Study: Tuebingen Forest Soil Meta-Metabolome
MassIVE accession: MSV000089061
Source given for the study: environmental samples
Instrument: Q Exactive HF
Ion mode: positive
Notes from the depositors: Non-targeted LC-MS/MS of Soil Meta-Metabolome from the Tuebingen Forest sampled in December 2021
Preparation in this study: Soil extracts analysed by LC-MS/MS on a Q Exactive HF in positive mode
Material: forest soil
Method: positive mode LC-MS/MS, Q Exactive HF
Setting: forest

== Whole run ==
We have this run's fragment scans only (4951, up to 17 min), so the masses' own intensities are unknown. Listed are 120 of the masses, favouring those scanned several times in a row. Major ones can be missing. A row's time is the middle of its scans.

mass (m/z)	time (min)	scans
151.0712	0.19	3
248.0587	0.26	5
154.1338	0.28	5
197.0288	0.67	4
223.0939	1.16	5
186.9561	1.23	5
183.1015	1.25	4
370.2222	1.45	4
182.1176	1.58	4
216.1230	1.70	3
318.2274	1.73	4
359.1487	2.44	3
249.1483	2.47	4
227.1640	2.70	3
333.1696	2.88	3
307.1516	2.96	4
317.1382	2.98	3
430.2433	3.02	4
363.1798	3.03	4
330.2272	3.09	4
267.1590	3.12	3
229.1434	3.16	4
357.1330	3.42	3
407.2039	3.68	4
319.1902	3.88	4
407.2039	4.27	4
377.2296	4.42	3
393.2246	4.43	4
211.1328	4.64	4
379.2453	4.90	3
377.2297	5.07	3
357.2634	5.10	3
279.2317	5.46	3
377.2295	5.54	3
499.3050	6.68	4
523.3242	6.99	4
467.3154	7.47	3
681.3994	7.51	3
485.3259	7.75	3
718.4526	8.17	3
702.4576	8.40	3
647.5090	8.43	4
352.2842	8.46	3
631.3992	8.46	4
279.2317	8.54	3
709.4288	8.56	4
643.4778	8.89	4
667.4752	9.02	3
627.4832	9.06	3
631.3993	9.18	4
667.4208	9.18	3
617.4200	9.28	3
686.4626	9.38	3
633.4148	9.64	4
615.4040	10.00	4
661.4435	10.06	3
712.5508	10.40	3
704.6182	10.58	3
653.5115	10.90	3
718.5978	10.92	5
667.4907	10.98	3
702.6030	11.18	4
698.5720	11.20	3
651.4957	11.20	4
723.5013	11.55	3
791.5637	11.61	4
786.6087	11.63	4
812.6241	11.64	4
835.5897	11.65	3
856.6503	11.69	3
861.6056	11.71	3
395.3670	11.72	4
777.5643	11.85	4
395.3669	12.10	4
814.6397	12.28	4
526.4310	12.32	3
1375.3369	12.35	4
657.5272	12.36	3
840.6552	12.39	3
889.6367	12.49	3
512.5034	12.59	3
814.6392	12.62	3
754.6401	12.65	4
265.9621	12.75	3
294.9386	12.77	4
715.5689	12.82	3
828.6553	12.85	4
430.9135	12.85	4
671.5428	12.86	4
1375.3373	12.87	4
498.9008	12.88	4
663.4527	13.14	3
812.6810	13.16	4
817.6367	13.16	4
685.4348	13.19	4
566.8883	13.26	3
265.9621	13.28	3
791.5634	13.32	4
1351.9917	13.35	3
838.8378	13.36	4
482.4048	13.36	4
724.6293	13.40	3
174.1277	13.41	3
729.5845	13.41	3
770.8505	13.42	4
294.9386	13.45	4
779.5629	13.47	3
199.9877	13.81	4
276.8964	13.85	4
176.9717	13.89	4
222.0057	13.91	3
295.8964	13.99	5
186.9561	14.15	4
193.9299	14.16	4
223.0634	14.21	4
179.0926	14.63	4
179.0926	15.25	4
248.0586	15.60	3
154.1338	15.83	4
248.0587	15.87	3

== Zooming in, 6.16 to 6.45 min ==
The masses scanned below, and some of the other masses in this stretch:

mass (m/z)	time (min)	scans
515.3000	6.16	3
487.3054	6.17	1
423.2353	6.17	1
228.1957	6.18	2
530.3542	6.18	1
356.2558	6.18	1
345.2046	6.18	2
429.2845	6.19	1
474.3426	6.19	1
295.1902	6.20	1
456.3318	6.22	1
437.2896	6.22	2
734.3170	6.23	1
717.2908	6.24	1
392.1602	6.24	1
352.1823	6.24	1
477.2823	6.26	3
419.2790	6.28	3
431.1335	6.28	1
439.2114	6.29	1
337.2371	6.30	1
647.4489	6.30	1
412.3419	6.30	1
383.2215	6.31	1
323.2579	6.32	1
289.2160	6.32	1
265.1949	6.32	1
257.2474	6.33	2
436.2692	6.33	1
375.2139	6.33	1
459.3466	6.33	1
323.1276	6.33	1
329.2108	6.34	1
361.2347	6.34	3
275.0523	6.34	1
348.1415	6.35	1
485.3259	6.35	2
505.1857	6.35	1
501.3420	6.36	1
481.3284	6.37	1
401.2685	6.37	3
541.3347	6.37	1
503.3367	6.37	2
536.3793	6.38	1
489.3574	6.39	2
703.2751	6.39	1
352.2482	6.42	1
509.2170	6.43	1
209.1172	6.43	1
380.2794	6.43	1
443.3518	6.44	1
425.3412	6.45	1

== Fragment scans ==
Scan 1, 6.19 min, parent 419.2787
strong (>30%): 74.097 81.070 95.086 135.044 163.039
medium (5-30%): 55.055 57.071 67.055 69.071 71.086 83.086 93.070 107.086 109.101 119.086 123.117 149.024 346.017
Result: Ion formula C25H39O5+; adduct and structure open.
Peaks: 55.055: C4H7+; 57.071: C4H9+; 67.055: C5H7+; 69.071: C5H9+; 71.086: C5H11+; 81.070: C6H9+; 83.086: C6H11+; 93.070: C7H9+; 95.086: C7H11+; 107.086: C8H11+; 109.101: C8H13+; 119.086: C9H11+; 135.044: C8H7O2+; 149.024: C8H5O3+; 163.039: C9H7O3+

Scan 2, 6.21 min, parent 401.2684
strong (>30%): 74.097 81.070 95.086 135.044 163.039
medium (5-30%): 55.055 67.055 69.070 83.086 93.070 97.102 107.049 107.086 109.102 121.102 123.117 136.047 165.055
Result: Ion formula C25H37O4+; adduct and structure open.
Peaks: 55.055: C4H7+; 67.055: C5H7+; 69.070: C5H9+; 81.070: C6H9+; 83.086: C6H11+; 93.070: C7H9+; 95.086: C7H11+; 97.102: C7H13+; 107.049: C7H7O+; 107.086: C8H11+; 109.102: C8H13+; 135.044: C8H7O2+; 163.039: C9H7O3+; 165.055: C9H9O3+

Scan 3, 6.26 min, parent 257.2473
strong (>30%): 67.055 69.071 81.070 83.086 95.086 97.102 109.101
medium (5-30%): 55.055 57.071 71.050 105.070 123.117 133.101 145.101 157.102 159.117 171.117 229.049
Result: Ion formula C16H33O2+; adduct and structure open.
Structure candidates for C16H32O2 [M+H]+, most likely first: 16-hydroxyhexadecan-2-one, CC(=O)CCCCCCCCCCCCCCO, p=0.09; OCCCCCCC=CCCCCCCCCO (in silico), p=0.08; other, p=0.83
Peaks: 55.055: C4H7+; 57.071: C4H9+; 67.055: C5H7+; 69.071: C5H9+; 71.050: C4H7O+; 81.070: C6H9+; 83.086: C6H11+; 95.086: C7H11+; 97.102: C7H13+; 109.101: C8H13+

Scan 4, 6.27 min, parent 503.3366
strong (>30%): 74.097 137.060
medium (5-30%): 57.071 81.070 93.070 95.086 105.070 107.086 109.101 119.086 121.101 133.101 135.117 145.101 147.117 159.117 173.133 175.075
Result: Ion formula C30H47O6+; adduct and structure open.
Peaks: 57.071: C4H9+; 81.070: C6H9+; 93.070: C7H9+; 95.086: C7H11+; 105.070: C8H9+; 107.086: C8H11+; 109.101: C8H13+; 119.086: C9H11+; 137.060: C8H9O2+; 175.075: C11H11O2+

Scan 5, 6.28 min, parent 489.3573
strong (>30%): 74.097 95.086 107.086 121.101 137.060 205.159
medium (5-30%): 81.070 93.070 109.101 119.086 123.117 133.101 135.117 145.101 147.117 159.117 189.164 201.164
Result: Ion formula C30H49O5+; adduct and structure open. Likely class: Prenol lipids.
Peaks: 81.070: C6H9+; 93.070: C7H9+; 95.086: C7H11+; 107.086: C8H11+; 109.101: C8H13+; 119.086: C9H11+; 137.060: C8H9O2+; 189.164: C14H21+; 201.164: C15H21+; 205.159: C14H21O+

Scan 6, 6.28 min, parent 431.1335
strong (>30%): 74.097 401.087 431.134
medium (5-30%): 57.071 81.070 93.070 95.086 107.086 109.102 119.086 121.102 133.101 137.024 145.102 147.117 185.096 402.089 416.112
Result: Low-mass fragments fit 119.086 C9H11+, 109.102 C8H13+, 107.086 C8H11+, 95.086 C7H11+, 93.070 C7H9+.

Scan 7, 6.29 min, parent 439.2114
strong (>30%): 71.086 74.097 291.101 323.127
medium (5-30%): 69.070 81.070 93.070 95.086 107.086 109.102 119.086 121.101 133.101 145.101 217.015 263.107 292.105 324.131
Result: Likely formula C26H30O6 ([M+H]+, ion C26H31O6+).
Peaks: 69.070: C5H9+; 71.086: C5H11+; 81.070: C6H9+; 93.070: C7H9+; 95.086: C7H11+; 107.086: C8H11+; 109.102: C8H13+; 119.086: C9H11+; 263.107: C18H15O2+; 291.101: C19H15O3+; 323.127: C20H19O4+

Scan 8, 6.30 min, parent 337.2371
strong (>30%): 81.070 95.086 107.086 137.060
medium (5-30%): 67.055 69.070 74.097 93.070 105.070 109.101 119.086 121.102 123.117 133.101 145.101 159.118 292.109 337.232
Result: Likely formula C20H32O4 ([M+H]+, ion C20H33O4+).
Peaks: 67.055: C5H7+; 69.070: C5H9+; 81.070: C6H9+; 93.070: C7H9+; 95.086: C7H11+; 105.070: C8H9+; 107.086: C8H11+; 109.101: C8H13+; 119.086: C9H11+; 137.060: C8H9O2+

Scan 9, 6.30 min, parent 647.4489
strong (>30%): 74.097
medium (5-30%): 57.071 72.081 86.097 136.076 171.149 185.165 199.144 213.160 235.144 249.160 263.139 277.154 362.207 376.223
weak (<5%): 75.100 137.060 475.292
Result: Low-mass fragments fit 171.149 C9H19N2O+, 136.076 C8H10NO+, 86.097 C5H12N+.

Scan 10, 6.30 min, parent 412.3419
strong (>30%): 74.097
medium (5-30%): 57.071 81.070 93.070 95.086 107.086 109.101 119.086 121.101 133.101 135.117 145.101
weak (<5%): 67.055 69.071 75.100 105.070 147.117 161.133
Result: Ion formula C24H46NO4+; adduct and structure open.
Peaks: 57.071: C4H9+; 67.055: C5H7+; 69.071: C5H9+; 81.070: C6H9+; 93.070: C7H9+; 95.086: C7H11+; 107.086: C8H11+; 109.101: C8H13+; 119.086: C9H11+; 161.133: C12H17+

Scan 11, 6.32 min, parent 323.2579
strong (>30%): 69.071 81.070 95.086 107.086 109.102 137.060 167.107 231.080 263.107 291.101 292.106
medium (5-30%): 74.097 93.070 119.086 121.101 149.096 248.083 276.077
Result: Likely formula C20H34O3 ([M+H]+, ion C20H35O3+).
Peaks: 69.071: C5H9+; 81.070: C6H9+; 93.070: C7H9+; 95.086: C7H11+; 107.086: C8H11+; 109.102: C8H13+; 119.086: C9H11+; 137.060: C8H9O2+; 167.107: C10H15O2+

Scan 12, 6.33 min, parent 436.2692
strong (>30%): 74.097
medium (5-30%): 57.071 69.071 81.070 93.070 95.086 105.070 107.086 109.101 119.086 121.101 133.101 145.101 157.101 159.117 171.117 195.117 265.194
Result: Ion formula probably C24H38NO6+.
Peaks: 57.071: C4H9+; 69.071: C5H9+; 81.070: C6H9+; 93.070: C7H9+; 95.086: C7H11+; 105.070: C8H9+; 107.086: C8H11+; 109.101: C8H13+; 119.086: C9H11+; 195.117: C15H15+

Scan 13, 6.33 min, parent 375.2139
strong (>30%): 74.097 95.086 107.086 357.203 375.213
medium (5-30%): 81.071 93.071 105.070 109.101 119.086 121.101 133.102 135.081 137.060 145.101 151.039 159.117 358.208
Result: Likely formula C20H32O5 ([M+Na]+, ion C20H32NaO5+).
Peaks: 81.071: C6H9+; 93.071: C7H9+; 95.086: C7H11+; 105.070: C8H9+; 107.086: C8H11+; 109.101: C8H13+; 119.086: C9H11+; 135.081: C9H11O+; 137.060: C8H9O2+; 151.039: C8H7O3+; 357.203: C20H30NaO4+ (loss of H2O); 375.213: precursor

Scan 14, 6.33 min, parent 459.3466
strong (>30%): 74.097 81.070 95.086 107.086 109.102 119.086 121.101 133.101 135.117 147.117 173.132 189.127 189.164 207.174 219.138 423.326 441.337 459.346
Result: Likely formula C29H46O4 ([M+H]+, ion C29H47O4+).
Structure candidates for C29H46O4 [M+H]+, most likely first: Platanic acid, CC(=O)C1CCC2(C(=O)O)CCC3(C)C(CCC4C5(C)CCC(O)C(C)(C)C5CCC43C)C12, p=0.21; CC1(CO)CCC2(O)C(=O)CC3(C)C(=CCC4C5(C)CCC(O)C(C)(C)C5CCC43C)C2C1 (in silico), p=0.04; other, p=0.75
Peaks: 81.070: C6H9+; 95.086: C7H11+; 107.086: C8H11+; 109.102: C8H13+; 119.086: C9H11+; 189.127: C13H17O+; 189.164: C14H21+; 207.174: C14H23O+; 219.138: C14H19O2+; 423.326: C29H43O2+ (loss of 2 H2O); 441.337: C29H45O3+ (loss of H2O); 459.346: precursor

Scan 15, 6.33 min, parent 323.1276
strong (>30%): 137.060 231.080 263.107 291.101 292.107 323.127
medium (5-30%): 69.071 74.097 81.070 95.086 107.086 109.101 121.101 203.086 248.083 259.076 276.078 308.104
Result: Ion formula C20H19O4+; adduct and structure open.
Peaks: 69.071: C5H9+; 81.070: C6H9+; 95.086: C7H11+; 107.086: C8H11+; 109.101: C8H13+; 137.060: C8H9O2+; 203.086: C16H11+; 231.080: C17H11O+ (loss of C3H8O3); 248.083: C17H12O2+•; 259.076: C18H11O2+; 263.107: C18H15O2+ (loss of C2H4O2); 276.078: C18H12O3+•; 291.101: C19H15O3+ (loss of CH4O); 308.104: C19H16O4+•; 323.127: precursor

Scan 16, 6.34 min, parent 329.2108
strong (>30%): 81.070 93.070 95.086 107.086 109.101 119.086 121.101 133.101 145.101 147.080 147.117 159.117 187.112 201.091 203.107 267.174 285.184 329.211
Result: Ion formula C21H29O3+; adduct and structure open.
Peaks: 81.070: C6H9+; 93.070: C7H9+; 95.086: C7H11+; 107.086: C8H11+; 109.101: C8H13+; 119.086: C9H11+; 147.080: C10H11O+; 187.112: C13H15O+; 201.091: C13H13O2+; 203.107: C13H15O2+; 267.174: C19H23O+ (loss of C2H6O2); 329.211: precursor

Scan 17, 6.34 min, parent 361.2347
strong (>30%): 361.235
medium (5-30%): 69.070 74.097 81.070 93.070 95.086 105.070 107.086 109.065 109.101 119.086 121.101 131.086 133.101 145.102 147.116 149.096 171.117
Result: Likely formula C20H34O4 ([M+Na]+, ion C20H34NaO4+).
Peaks: 69.070: C5H9+; 81.070: C6H9+; 93.070: C7H9+; 95.086: C7H11+; 105.070: C8H9+; 107.086: C8H11+; 109.065: C7H9O+; 109.101: C8H13+; 119.086: C9H11+; 361.235: precursor

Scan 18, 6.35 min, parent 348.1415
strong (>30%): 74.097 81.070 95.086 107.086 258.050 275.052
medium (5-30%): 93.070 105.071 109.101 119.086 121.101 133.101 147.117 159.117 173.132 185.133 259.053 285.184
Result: Low-mass fragments fit 119.086 C9H11+, 109.101 C8H13+, 107.086 C8H11+, 95.086 C7H11+, 93.070 C7H9+, 81.070 C6H9+.

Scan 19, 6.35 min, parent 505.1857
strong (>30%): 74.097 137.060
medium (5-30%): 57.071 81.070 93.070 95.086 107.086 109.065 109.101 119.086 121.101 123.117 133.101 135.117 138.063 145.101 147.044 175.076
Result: Ion formula probably C29H29O8+. This ion alone may not settle the call.
Peaks: 57.071: C4H9+; 81.070: C6H9+; 93.070: C7H9+; 95.086: C7H11+; 107.086: C8H11+; 109.065: C7H9O+; 109.101: C8H13+; 119.086: C9H11+; 137.060: C8H9O2+; 147.044: C9H7O2+; 175.076: C11H11O2+

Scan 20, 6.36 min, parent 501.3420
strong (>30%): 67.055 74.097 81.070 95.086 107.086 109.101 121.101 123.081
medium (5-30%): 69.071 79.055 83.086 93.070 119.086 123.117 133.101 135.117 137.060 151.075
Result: Low-mass fragments fit 123.081 C8H11O+, 119.086 C9H11+, 109.101 C8H13+, 107.086 C8H11+, 95.086 C7H11+, 93.070 C7H9+, 83.086 C6H11+, 81.070 C6H9+, 79.055 C6H7+, 74.097 C4H12N+.

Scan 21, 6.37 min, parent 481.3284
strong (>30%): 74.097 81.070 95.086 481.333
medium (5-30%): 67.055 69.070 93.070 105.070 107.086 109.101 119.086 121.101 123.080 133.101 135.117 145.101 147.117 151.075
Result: Elutes with scan 14, and together they fit one molecule, C29H46O4, as [M+H]+ there and [M+Na]+ here. Without that clue: Low-mass fragments fit 151.075 C9H11O2+, 123.080 C8H11O+, 119.086 C9H11+, 109.101 C8H13+, 107.086 C8H11+, 105.070 C8H9+, 95.086 C7H11+, 93.070 C7H9+, 81.070 C6H9+.

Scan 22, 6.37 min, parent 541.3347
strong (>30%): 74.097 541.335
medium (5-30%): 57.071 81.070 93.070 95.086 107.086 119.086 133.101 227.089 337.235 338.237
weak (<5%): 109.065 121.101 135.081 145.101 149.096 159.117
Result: Low-mass fragments fit 135.081 C9H11O+, 119.086 C9H11+, 109.065 C7H9O+, 107.086 C8H11+, 95.086 C7H11+, 93.070 C7H9+.

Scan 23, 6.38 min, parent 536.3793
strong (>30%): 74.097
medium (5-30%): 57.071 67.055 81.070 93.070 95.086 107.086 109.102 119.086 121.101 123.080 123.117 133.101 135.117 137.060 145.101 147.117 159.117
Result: Low-mass fragments fit 137.060 C8H9O2+, 123.080 C8H11O+, 119.086 C9H11+, 109.102 C8H13+, 107.086 C8H11+, 95.086 C7H11+, 93.070 C7H9+.

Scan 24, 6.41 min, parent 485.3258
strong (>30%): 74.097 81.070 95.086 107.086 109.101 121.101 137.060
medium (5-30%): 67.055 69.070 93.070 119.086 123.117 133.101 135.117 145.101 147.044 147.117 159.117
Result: Ion formula C30H45O5+; adduct and structure open.
Peaks: 67.055: C5H7+; 69.070: C5H9+; 81.070: C6H9+; 93.070: C7H9+; 95.086: C7H11+; 107.086: C8H11+; 109.101: C8H13+; 119.086: C9H11+; 137.060: C8H9O2+; 147.044: C9H7O2+

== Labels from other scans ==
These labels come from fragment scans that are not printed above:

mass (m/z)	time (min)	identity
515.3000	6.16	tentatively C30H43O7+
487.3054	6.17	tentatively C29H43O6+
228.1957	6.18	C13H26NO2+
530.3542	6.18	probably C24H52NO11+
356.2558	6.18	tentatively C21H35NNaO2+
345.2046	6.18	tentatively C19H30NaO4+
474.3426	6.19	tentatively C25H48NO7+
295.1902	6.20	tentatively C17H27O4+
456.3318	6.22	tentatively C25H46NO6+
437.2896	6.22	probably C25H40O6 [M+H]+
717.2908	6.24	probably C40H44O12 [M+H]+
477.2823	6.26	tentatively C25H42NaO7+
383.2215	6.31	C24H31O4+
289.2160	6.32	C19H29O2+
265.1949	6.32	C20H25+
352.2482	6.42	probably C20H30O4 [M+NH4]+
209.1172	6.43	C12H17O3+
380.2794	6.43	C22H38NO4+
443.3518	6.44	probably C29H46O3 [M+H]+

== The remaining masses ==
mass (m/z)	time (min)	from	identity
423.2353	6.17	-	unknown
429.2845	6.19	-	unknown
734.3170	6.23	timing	probably [M+NH4]+ of the molecule that gives 717.2908 (C40H44O12)
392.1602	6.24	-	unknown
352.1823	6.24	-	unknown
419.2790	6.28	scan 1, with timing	probably [M+H-H2O]+ of the molecule that gives 437.2896 (C25H40O6)
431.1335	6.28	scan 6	unknown
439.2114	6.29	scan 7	probably C26H30O6 [M+H]+
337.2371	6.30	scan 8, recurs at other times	probably C20H32O4 [M+H]+ (perhaps background, or a peak's tail)
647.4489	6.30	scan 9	unknown
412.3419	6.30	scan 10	C24H46NO4+
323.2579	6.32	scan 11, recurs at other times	probably C20H34O3 [M+H]+ (perhaps background, or a peak's tail)
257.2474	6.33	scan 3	C16H33O2+
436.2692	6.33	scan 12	tentatively C24H38NO6+
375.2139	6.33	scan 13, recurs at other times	probably C20H32O5 [M+Na]+ (perhaps background, or a peak's tail)
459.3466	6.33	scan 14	probably C29H46O4 [M+H]+
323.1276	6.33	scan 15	C20H19O4+
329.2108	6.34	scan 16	C21H29O3+
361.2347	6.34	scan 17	probably C20H34O4 [M+Na]+
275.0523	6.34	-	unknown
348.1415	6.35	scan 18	unknown
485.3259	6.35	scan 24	C30H45O5+
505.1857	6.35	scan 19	tentatively C29H29O8+
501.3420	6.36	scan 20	unknown
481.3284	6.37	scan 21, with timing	probably [M+Na]+ of the molecule that gives 459.3466 (C29H46O4)
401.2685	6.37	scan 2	C25H37O4+
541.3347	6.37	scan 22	unknown
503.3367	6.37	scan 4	C30H47O6+
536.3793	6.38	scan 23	unknown
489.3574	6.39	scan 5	C30H49O5+
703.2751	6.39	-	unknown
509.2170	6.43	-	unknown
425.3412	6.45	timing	probably [M+H-H2O]+ of the molecule that gives 443.3518 (C29H46O3)

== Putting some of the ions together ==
- At 6.22 min, 2 masses probably come from one molecule, C25H40O6: 437.2896 [M+H]+ and 419.2790 [M+H-H2O]+.
- At 6.24 min, 2 masses probably come from one molecule, C40H44O12: 717.2908 [M+H]+ and 734.3170 [M+NH4]+.
- At 6.33 min, 2 masses probably come from one molecule, C29H46O4: 459.3466 [M+H]+ and 481.3284 [M+Na]+.
- At 6.44 min, 2 masses probably come from one molecule, C29H46O3: 443.3518 [M+H]+ and 425.3412 [M+H-H2O]+.